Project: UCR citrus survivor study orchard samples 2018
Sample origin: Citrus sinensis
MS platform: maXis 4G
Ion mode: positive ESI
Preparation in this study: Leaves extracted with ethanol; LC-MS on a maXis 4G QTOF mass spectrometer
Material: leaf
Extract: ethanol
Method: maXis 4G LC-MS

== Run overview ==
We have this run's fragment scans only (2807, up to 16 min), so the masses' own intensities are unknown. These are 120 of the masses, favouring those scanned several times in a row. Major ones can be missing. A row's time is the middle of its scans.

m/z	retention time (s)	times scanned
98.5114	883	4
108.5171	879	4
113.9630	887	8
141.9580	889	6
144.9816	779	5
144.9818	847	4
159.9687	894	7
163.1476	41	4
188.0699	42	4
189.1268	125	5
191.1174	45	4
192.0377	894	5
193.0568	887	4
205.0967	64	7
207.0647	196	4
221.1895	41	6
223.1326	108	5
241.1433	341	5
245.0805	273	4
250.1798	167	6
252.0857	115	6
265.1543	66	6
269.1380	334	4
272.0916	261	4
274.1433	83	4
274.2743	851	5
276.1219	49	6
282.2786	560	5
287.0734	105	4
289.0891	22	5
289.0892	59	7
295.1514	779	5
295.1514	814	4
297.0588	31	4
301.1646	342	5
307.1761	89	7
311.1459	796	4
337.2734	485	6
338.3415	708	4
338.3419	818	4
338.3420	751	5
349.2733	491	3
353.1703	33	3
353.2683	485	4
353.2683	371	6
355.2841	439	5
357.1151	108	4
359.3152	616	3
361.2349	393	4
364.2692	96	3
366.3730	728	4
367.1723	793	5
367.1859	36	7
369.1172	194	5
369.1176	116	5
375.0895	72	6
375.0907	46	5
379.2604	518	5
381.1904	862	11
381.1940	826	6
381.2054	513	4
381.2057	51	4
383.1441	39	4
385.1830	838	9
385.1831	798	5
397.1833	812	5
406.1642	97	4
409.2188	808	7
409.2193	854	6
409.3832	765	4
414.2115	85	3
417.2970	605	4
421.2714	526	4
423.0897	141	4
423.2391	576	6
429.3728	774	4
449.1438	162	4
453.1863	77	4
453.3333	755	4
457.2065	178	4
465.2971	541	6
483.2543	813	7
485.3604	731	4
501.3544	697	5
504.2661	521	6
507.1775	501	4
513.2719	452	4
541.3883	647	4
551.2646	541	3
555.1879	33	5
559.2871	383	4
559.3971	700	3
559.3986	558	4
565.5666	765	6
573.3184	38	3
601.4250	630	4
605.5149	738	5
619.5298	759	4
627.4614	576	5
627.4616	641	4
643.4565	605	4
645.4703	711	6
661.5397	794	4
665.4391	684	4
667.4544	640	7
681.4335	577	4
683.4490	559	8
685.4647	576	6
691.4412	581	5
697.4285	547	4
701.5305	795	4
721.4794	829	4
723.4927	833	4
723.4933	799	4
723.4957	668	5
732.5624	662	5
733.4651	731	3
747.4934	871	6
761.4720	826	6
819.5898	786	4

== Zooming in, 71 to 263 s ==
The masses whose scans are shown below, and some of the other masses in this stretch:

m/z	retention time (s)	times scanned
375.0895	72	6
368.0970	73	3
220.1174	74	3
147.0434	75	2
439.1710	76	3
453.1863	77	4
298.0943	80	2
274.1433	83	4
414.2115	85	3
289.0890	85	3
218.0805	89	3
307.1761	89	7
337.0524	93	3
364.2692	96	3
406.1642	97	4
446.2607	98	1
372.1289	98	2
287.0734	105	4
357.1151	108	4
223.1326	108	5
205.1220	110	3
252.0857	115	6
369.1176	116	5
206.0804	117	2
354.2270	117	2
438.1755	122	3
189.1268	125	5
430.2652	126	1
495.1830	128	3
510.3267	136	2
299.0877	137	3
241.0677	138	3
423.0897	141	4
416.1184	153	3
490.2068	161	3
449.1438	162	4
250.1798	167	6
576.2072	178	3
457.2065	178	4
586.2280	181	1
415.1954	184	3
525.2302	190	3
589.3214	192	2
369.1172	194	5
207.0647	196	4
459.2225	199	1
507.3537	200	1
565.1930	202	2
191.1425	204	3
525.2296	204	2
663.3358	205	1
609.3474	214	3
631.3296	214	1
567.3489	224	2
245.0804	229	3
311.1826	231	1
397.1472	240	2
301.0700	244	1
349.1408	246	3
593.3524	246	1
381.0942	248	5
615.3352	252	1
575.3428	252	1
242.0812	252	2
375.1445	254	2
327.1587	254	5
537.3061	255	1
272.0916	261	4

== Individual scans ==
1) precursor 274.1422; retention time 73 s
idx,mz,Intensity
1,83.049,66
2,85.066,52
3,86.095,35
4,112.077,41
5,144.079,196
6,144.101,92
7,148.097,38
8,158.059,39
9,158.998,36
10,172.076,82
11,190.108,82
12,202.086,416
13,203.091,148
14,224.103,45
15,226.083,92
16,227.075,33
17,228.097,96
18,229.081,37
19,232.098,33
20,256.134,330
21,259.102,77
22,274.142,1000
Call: Composition C16H20NO3+; not identified further. A better scan would help confirm this.

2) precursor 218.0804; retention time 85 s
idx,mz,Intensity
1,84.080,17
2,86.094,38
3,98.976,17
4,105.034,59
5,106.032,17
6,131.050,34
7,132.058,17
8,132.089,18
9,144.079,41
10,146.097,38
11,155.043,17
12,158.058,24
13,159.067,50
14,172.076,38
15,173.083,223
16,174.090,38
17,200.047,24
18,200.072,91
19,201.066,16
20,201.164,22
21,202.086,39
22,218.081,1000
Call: Composition C12H12NO3+; not identified further. (p = 0.98).
Peak assignments: m/z 105.034 C7H5O+; m/z 144.079 C10H10N+; m/z 158.058 C10H8NO+; m/z 159.067 C10H9NO+•; m/z 172.076 C11H10NO+; m/z 173.083 C11H11NO+•; m/z 174.090 C11H12NO+; m/z 218.081 precursor

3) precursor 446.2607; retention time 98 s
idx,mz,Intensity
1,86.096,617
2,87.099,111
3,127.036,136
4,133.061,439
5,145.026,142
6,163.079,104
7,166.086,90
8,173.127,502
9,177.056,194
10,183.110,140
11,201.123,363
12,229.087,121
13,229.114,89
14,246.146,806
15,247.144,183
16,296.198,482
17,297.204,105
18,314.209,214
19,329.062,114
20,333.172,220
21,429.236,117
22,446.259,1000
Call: Likely formula C19H35N5O7 ([M+H]+, ion C19H36N5O7+). (p = 0.95).
Peak assignments: m/z 86.096 C5H12N+; m/z 133.061 C4H9N2O3+; m/z 166.086 C9H12NO2+; m/z 177.056 C13H7N+•; m/z 183.110 C7H13N5O+•; m/z 201.123 C9H17N2O3+; m/z 229.087 C17H11N+•; m/z 229.114 C5H17N4O6+; m/z 314.209 C18H26N4O+•; m/z 446.259 precursor

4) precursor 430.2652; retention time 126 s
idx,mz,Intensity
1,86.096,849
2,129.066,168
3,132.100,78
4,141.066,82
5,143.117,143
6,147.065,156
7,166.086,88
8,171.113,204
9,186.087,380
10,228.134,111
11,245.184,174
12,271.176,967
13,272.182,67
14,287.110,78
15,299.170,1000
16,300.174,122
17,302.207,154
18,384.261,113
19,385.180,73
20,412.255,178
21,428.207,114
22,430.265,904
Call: Likely formula C19H35N5O6 ([M+H]+, ion C19H36N5O6+). (p = 0.96).
Peak assignments: m/z 86.096 C5H12N+; m/z 129.066 C5H9N2O2+; m/z 143.117 C7H15N2O+; m/z 147.065 C6H11O4+; m/z 166.086 C9H12NO2+; m/z 186.087 C7H12N3O3+; m/z 228.134 C10H18N3O3+; m/z 245.184 C12H25N2O3+; m/z 271.176 C12H23N4O3+; m/z 299.170 C13H23N4O4+; m/z 302.207 C14H28N3O4+; m/z 412.255 C19H34N5O5+; m/z 430.265 precursor

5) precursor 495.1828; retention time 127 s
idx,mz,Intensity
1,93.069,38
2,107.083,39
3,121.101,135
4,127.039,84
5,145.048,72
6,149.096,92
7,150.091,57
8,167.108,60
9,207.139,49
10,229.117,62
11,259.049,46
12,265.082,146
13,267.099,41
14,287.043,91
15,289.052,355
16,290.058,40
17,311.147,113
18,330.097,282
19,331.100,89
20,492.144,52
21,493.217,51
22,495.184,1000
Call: Likely formula C22H32O11 ([M+Na]+, ion C22H32NaO11+). (p = 0.92).
Peak assignments: m/z 93.069 C7H9+; m/z 121.101 C9H13+; m/z 127.039 C6H7O3+; m/z 149.096 C10H13O+; m/z 289.052 C9H14NaO9+; m/z 311.147 C16H23O6+; m/z 495.184 precursor

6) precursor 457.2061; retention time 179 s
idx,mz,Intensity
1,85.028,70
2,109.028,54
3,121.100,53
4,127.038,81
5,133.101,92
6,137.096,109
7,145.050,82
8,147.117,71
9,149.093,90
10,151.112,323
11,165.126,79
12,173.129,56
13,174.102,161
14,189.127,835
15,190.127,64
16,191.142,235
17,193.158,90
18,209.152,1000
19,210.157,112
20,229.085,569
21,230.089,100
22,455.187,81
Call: Likely formula C22H32O10 ([M+H]+, ion C22H33O10+). (p = 0.94).
Candidates for C22H32O10 [M+H]+, with the chance of each: 0.19 CC1=CC(=O)CC(C)(C)C1C=CC(C)OC1OC(COC(=O)CC(=O)O)C(O)C(O)C1O (in silico); 0.81 other
Peak assignments: m/z 85.028 C4H5O2+; m/z 109.028 C6H5O2+; m/z 121.100 C9H13+; m/z 127.038 C6H7O3+; m/z 133.101 C10H13+; m/z 137.096 C9H13O+; m/z 145.050 C6H9O4+; m/z 147.117 C11H15+; m/z 151.112 C10H15O+; m/z 174.102 C12H14O+•; m/z 189.127 C13H17O+; m/z 191.142 C13H19O+; m/z 193.158 C13H21O+; m/z 209.152 C13H21O2+; m/z 229.085 C14H13O3+

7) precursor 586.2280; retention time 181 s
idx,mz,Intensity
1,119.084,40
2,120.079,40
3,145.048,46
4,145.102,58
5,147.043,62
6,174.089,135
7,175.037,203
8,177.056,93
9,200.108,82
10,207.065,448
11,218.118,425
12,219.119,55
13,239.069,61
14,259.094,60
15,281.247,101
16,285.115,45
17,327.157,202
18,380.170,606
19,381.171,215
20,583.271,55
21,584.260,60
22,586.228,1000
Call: Formula: undetermined. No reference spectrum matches.

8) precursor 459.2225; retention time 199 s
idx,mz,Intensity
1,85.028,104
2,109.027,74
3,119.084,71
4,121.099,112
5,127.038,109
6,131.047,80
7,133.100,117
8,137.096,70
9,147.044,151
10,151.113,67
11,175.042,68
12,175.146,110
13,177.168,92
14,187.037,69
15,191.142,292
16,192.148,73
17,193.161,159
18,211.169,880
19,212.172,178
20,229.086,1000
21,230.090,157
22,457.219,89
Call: Likely formula C22H34O10 ([M+H]+, ion C22H35O10+). (p = 0.92).
Peak assignments: m/z 85.028 C4H5O2+; m/z 109.027 C6H5O2+; m/z 127.038 C6H7O3+; m/z 133.100 C10H13+; m/z 137.096 C9H13O+; m/z 147.044 C9H7O2+; m/z 191.142 C13H19O+; m/z 211.169 C13H23O2+; m/z 229.086 C14H13O3+

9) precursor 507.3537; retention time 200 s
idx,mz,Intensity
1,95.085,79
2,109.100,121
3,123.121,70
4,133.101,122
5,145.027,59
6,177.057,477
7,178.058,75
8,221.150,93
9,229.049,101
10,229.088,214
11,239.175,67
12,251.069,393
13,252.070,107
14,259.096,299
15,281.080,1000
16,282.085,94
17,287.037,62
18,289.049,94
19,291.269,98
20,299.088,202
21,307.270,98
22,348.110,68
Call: Best ion formula, uncertain: C26H51O9+. Another ion of the same compound would help confirm this. Much of the strong signal is not assigned to this ion.

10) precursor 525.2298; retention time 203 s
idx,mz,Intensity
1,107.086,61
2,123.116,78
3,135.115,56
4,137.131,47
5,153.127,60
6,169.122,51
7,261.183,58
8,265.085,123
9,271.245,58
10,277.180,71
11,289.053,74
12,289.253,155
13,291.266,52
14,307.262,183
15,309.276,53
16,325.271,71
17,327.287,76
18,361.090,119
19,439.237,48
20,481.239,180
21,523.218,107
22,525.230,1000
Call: Best ion formula, uncertain: C24H38NaO11+. A better scan would help confirm this.

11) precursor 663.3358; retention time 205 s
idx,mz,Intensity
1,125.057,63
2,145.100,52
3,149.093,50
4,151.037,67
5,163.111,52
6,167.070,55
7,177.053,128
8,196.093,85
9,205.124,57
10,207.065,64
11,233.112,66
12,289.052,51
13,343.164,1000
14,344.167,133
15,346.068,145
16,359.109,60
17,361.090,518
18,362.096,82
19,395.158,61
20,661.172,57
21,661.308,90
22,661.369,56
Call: Likely formula C17H24N2O4 ([2M+Na]+, ion C34H48N4NaO8+). (p = 0.93). Class: Carboxylic acids and derivatives. Another ion of the same compound would help confirm this.
Peak assignments: m/z 125.057 C5H10NaO2+; m/z 145.100 C11H13+; m/z 149.093 C8H14NaO+; m/z 151.037 C6H8NaO3+; m/z 163.111 C11H15O+; m/z 167.070 C9H11O3+; m/z 177.053 C8H7N3O2+•; m/z 233.112 C9H17N2O5+; m/z 343.164 C19H23N2O4+

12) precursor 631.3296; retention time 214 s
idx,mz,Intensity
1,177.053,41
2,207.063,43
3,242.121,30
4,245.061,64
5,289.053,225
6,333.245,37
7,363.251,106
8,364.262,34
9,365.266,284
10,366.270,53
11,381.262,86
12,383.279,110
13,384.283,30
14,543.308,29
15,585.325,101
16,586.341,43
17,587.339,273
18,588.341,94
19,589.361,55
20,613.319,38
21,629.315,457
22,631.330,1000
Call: Likely formula C29H52O13 ([M+Na]+, ion C29H52NaO13+). (p = 0.76).
Peak assignments: m/z 177.053 C8H10NaO3+; m/z 207.063 C9H12NaO4+; m/z 289.053 C9H14NaO9+; m/z 363.251 C22H35O4+; m/z 381.262 C22H37O5+; m/z 383.279 C22H39O5+; m/z 587.339 C28H52NaO11+; m/z 613.319 C29H50NaO12+; m/z 631.330 precursor

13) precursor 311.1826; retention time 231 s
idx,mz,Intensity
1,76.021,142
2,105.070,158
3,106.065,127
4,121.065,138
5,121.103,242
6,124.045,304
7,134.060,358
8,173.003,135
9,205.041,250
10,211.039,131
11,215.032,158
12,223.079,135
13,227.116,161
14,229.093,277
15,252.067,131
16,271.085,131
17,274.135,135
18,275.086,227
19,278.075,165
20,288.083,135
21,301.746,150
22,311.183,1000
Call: By mass alone: 106.065 C7H8N+. Formula: undetermined. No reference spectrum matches.

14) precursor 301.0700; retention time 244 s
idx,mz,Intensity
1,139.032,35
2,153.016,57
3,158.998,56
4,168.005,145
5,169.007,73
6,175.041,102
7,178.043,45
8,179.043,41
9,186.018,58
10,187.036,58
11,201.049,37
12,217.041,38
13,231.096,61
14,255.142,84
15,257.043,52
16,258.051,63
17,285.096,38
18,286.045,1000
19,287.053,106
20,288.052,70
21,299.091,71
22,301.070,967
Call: Composition C16H13O6+; not identified further.

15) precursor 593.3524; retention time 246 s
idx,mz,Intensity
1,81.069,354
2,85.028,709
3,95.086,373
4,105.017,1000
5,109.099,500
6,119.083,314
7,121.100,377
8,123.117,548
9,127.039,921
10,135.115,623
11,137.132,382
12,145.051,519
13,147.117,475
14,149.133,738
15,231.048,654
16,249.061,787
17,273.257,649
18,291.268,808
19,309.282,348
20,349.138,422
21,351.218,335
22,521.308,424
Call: Likely formula C29H52O12 ([M+H]+, ion C29H53O12+). (p = 0.78).
Peak assignments: m/z 81.069 C6H9+; m/z 85.028 C4H5O2+; m/z 95.086 C7H11+; m/z 105.017 C3H5O4+; m/z 121.100 C9H13+; m/z 123.117 C9H15+; m/z 127.039 C6H7O3+; m/z 135.115 C10H15+; m/z 137.132 C10H17+; m/z 147.117 C11H15+; m/z 149.133 C11H17+; m/z 273.257 C20H33+; m/z 291.268 C20H35O+; m/z 521.308 C29H45O8+

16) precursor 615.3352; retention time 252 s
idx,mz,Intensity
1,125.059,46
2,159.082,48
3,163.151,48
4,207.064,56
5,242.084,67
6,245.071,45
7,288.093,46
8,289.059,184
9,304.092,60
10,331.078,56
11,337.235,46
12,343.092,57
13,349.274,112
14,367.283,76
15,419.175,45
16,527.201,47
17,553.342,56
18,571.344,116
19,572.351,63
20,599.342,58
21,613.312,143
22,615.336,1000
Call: Best ion formula, uncertain: C29H52NaO12+. Another ion of the same compound would help confirm this.

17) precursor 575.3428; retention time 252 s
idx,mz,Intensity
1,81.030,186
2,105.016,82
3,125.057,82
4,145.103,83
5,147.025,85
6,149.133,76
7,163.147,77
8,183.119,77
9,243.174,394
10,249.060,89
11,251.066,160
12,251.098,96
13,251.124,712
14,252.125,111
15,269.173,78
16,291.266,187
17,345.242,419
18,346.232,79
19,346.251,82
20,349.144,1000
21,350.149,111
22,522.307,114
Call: Best ion formula, uncertain: C29H51O11+. A better scan would help confirm this. Much of the strong signal is not assigned to this ion.

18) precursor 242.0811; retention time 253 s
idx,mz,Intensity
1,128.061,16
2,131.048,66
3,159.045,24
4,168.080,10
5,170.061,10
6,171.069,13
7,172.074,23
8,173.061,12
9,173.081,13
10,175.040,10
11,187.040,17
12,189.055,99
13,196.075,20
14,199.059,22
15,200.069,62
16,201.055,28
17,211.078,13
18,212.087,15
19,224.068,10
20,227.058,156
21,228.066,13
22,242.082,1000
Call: Composition C14H12NO3+; not identified further. A better scan would help confirm this.

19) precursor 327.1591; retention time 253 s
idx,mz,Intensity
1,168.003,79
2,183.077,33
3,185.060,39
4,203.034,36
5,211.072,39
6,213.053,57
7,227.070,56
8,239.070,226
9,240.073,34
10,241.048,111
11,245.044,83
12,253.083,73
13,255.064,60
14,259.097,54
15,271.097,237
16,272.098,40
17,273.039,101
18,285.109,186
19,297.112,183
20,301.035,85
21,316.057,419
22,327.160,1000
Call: Precursor loses C4H8 to 271.097, C5H8 to 259.097. Formula: undetermined. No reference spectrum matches.

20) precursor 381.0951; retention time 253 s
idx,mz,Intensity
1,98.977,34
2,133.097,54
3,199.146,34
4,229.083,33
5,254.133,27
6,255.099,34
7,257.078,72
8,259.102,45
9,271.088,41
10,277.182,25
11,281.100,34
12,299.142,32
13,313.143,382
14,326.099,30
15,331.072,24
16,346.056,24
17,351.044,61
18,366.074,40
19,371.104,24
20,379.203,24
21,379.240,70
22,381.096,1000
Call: By mass alone: 133.097 C5H13N2O2+. Formula: undetermined. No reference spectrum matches.

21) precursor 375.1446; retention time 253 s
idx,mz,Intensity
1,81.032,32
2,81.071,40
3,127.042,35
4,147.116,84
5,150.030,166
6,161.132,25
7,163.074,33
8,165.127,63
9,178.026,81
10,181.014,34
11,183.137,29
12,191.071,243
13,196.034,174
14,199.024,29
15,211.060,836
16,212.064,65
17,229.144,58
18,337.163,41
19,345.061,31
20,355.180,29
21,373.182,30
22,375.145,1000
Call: Likely formula C20H22O7 ([M+H]+, ion C20H23O7+). A better scan would help confirm this. (p = 0.75).
Candidates for C20H22O7 [M+H]+, with the chance of each: 0.04 COc1ccc(C=CC(=O)c2c(O)cc(OC)c(OC)c2OC)cc1OC; 0.03 5,6,7,3',4'-Pentamethoxyflavanone, COc1ccc(C2CC(=O)c3c(cc(OC)c(OC)c3OC)O2)cc1OC; 0.03 COc1ccc(OC)c(C=CC(=O)c2c(OC)cc(OC)c(OC)c2O)c1; 0.03 3',4',5,7,8-Pentamethoxyflavanone, COc1ccc(C2CC(=O)c3c(OC)cc(OC)c(OC)c3O2)cc1OC; 0.87 other
Peak assignments: m/z 147.116 C11H15+; m/z 150.030 C8H6O3+•; m/z 163.074 C10H11O2+; m/z 165.127 C11H17O+; m/z 211.060 C10H11O5+; m/z 375.145 precursor

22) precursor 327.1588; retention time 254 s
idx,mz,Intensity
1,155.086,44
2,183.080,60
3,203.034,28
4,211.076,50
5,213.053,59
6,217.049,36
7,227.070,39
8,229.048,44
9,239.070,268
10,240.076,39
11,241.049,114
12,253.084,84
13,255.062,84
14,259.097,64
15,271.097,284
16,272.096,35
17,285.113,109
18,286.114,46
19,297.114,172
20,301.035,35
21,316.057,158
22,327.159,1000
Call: Likely formula C20H22O4 ([M+H]+, ion C20H23O4+).

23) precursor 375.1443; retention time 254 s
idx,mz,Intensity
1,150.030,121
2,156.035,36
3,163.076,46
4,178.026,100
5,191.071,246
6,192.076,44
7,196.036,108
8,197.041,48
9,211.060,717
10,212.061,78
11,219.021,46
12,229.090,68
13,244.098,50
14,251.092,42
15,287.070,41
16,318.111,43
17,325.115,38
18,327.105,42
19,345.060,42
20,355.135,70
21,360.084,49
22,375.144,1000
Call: Likely formula C20H22O7 ([M+H]+, ion C20H23O7+). A better scan would help confirm this. (p = 0.77).
Candidates for C20H22O7 [M+H]+, with the chance of each: 0.04 COc1ccc(C=CC(=O)c2c(O)cc(OC)c(OC)c2OC)cc1OC; 0.03 5,6,7,3',4'-Pentamethoxyflavanone, COc1ccc(C2CC(=O)c3c(cc(OC)c(OC)c3OC)O2)cc1OC; 0.03 COc1ccc(OC)c(C=CC(=O)c2c(OC)cc(OC)c(OC)c2O)c1; 0.03 3',4',5,7,8-Pentamethoxyflavanone, COc1ccc(C2CC(=O)c3c(OC)cc(OC)c(OC)c3O2)cc1OC; 0.87 other
Peak assignments: m/z 150.030 C8H6O3+•; m/z 178.026 C9H6O4+•; m/z 196.036 C9H8O5+•; m/z 211.060 C10H11O5+; m/z 287.070 C19H11O3+; m/z 375.144 precursor

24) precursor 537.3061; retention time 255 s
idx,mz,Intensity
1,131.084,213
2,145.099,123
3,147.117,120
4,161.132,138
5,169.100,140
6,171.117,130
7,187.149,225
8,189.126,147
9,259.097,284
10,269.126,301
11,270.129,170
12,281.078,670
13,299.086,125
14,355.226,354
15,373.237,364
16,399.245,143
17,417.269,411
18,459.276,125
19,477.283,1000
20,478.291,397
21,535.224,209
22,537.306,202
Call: Composition C29H45O9+; not identified further. A better scan would help confirm this.

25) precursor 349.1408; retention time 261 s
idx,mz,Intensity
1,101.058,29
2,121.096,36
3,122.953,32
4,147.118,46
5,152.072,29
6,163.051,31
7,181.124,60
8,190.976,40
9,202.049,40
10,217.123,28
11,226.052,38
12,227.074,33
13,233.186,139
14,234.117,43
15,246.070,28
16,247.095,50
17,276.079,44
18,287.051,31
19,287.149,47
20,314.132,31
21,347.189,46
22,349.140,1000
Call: Composition C20H22NaO4+; not identified further. Another ion of the same compound would help confirm this.

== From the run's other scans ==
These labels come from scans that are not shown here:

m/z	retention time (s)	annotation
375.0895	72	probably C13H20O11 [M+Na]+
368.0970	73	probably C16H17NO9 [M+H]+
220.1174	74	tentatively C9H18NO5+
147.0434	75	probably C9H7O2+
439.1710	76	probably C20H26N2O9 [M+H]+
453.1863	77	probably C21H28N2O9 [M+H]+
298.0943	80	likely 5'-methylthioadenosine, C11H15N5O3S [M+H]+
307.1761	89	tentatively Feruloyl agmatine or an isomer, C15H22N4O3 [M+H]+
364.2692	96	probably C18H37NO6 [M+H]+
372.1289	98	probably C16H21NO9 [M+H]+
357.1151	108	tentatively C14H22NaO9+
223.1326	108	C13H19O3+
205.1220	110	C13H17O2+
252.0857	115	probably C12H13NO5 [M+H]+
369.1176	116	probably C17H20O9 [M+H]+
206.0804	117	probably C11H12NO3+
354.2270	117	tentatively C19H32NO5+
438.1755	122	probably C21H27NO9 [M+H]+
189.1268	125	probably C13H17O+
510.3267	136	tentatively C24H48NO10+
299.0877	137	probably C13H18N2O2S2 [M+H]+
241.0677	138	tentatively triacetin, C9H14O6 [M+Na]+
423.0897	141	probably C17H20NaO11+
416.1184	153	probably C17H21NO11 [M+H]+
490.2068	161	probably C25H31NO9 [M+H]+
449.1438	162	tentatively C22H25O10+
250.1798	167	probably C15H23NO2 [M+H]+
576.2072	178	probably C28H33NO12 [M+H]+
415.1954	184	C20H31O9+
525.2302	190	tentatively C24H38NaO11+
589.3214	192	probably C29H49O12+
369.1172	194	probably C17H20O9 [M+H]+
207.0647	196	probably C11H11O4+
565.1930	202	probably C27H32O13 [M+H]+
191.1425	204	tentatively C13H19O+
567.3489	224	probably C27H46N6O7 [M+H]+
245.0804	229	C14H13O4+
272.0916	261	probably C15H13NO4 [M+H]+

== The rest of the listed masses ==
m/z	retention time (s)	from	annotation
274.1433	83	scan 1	probably C16H20NO3+
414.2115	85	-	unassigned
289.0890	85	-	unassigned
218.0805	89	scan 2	C12H12NO3+
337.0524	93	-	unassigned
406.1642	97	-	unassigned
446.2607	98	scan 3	probably C19H35N5O7 [M+H]+
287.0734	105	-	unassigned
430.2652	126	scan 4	probably C19H35N5O6 [M+H]+
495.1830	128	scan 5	probably C22H32O11 [M+Na]+
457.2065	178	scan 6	probably C22H32O10 [M+H]+
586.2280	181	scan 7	unassigned
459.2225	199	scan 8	probably C22H34O10 [M+H]+
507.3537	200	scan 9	tentatively C26H51O9+ (the spectrum may be mixed)
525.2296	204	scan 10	tentatively C24H38NaO11+
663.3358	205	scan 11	probably C17H24N2O4 [2M+Na]+
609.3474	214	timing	probably [M+H]+ of the molecule that gives 631.3296 (C29H52O13)
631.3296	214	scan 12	probably C29H52O13 [M+Na]+
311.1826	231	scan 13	unassigned
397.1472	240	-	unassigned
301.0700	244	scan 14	probably C16H13O6+
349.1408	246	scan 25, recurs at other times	probably C20H22NaO4+ (perhaps background, or a peak's tail)
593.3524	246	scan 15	probably C29H52O12 [M+H]+
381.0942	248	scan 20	unassigned
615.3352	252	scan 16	tentatively C29H52NaO12+
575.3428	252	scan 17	tentatively C29H51O11+ (the spectrum may be mixed)
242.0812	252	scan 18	probably C14H12NO3+
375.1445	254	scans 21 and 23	probably C20H22O7 [M+H]+
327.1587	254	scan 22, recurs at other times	probably C20H22O4 [M+H]+ (perhaps background, or a peak's tail)
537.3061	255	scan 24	probably C29H45O9+

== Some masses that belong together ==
- At 214 s, 2 masses probably come from one molecule, C29H52O13: 631.3296 [M+Na]+ and 609.3474 [M+H]+.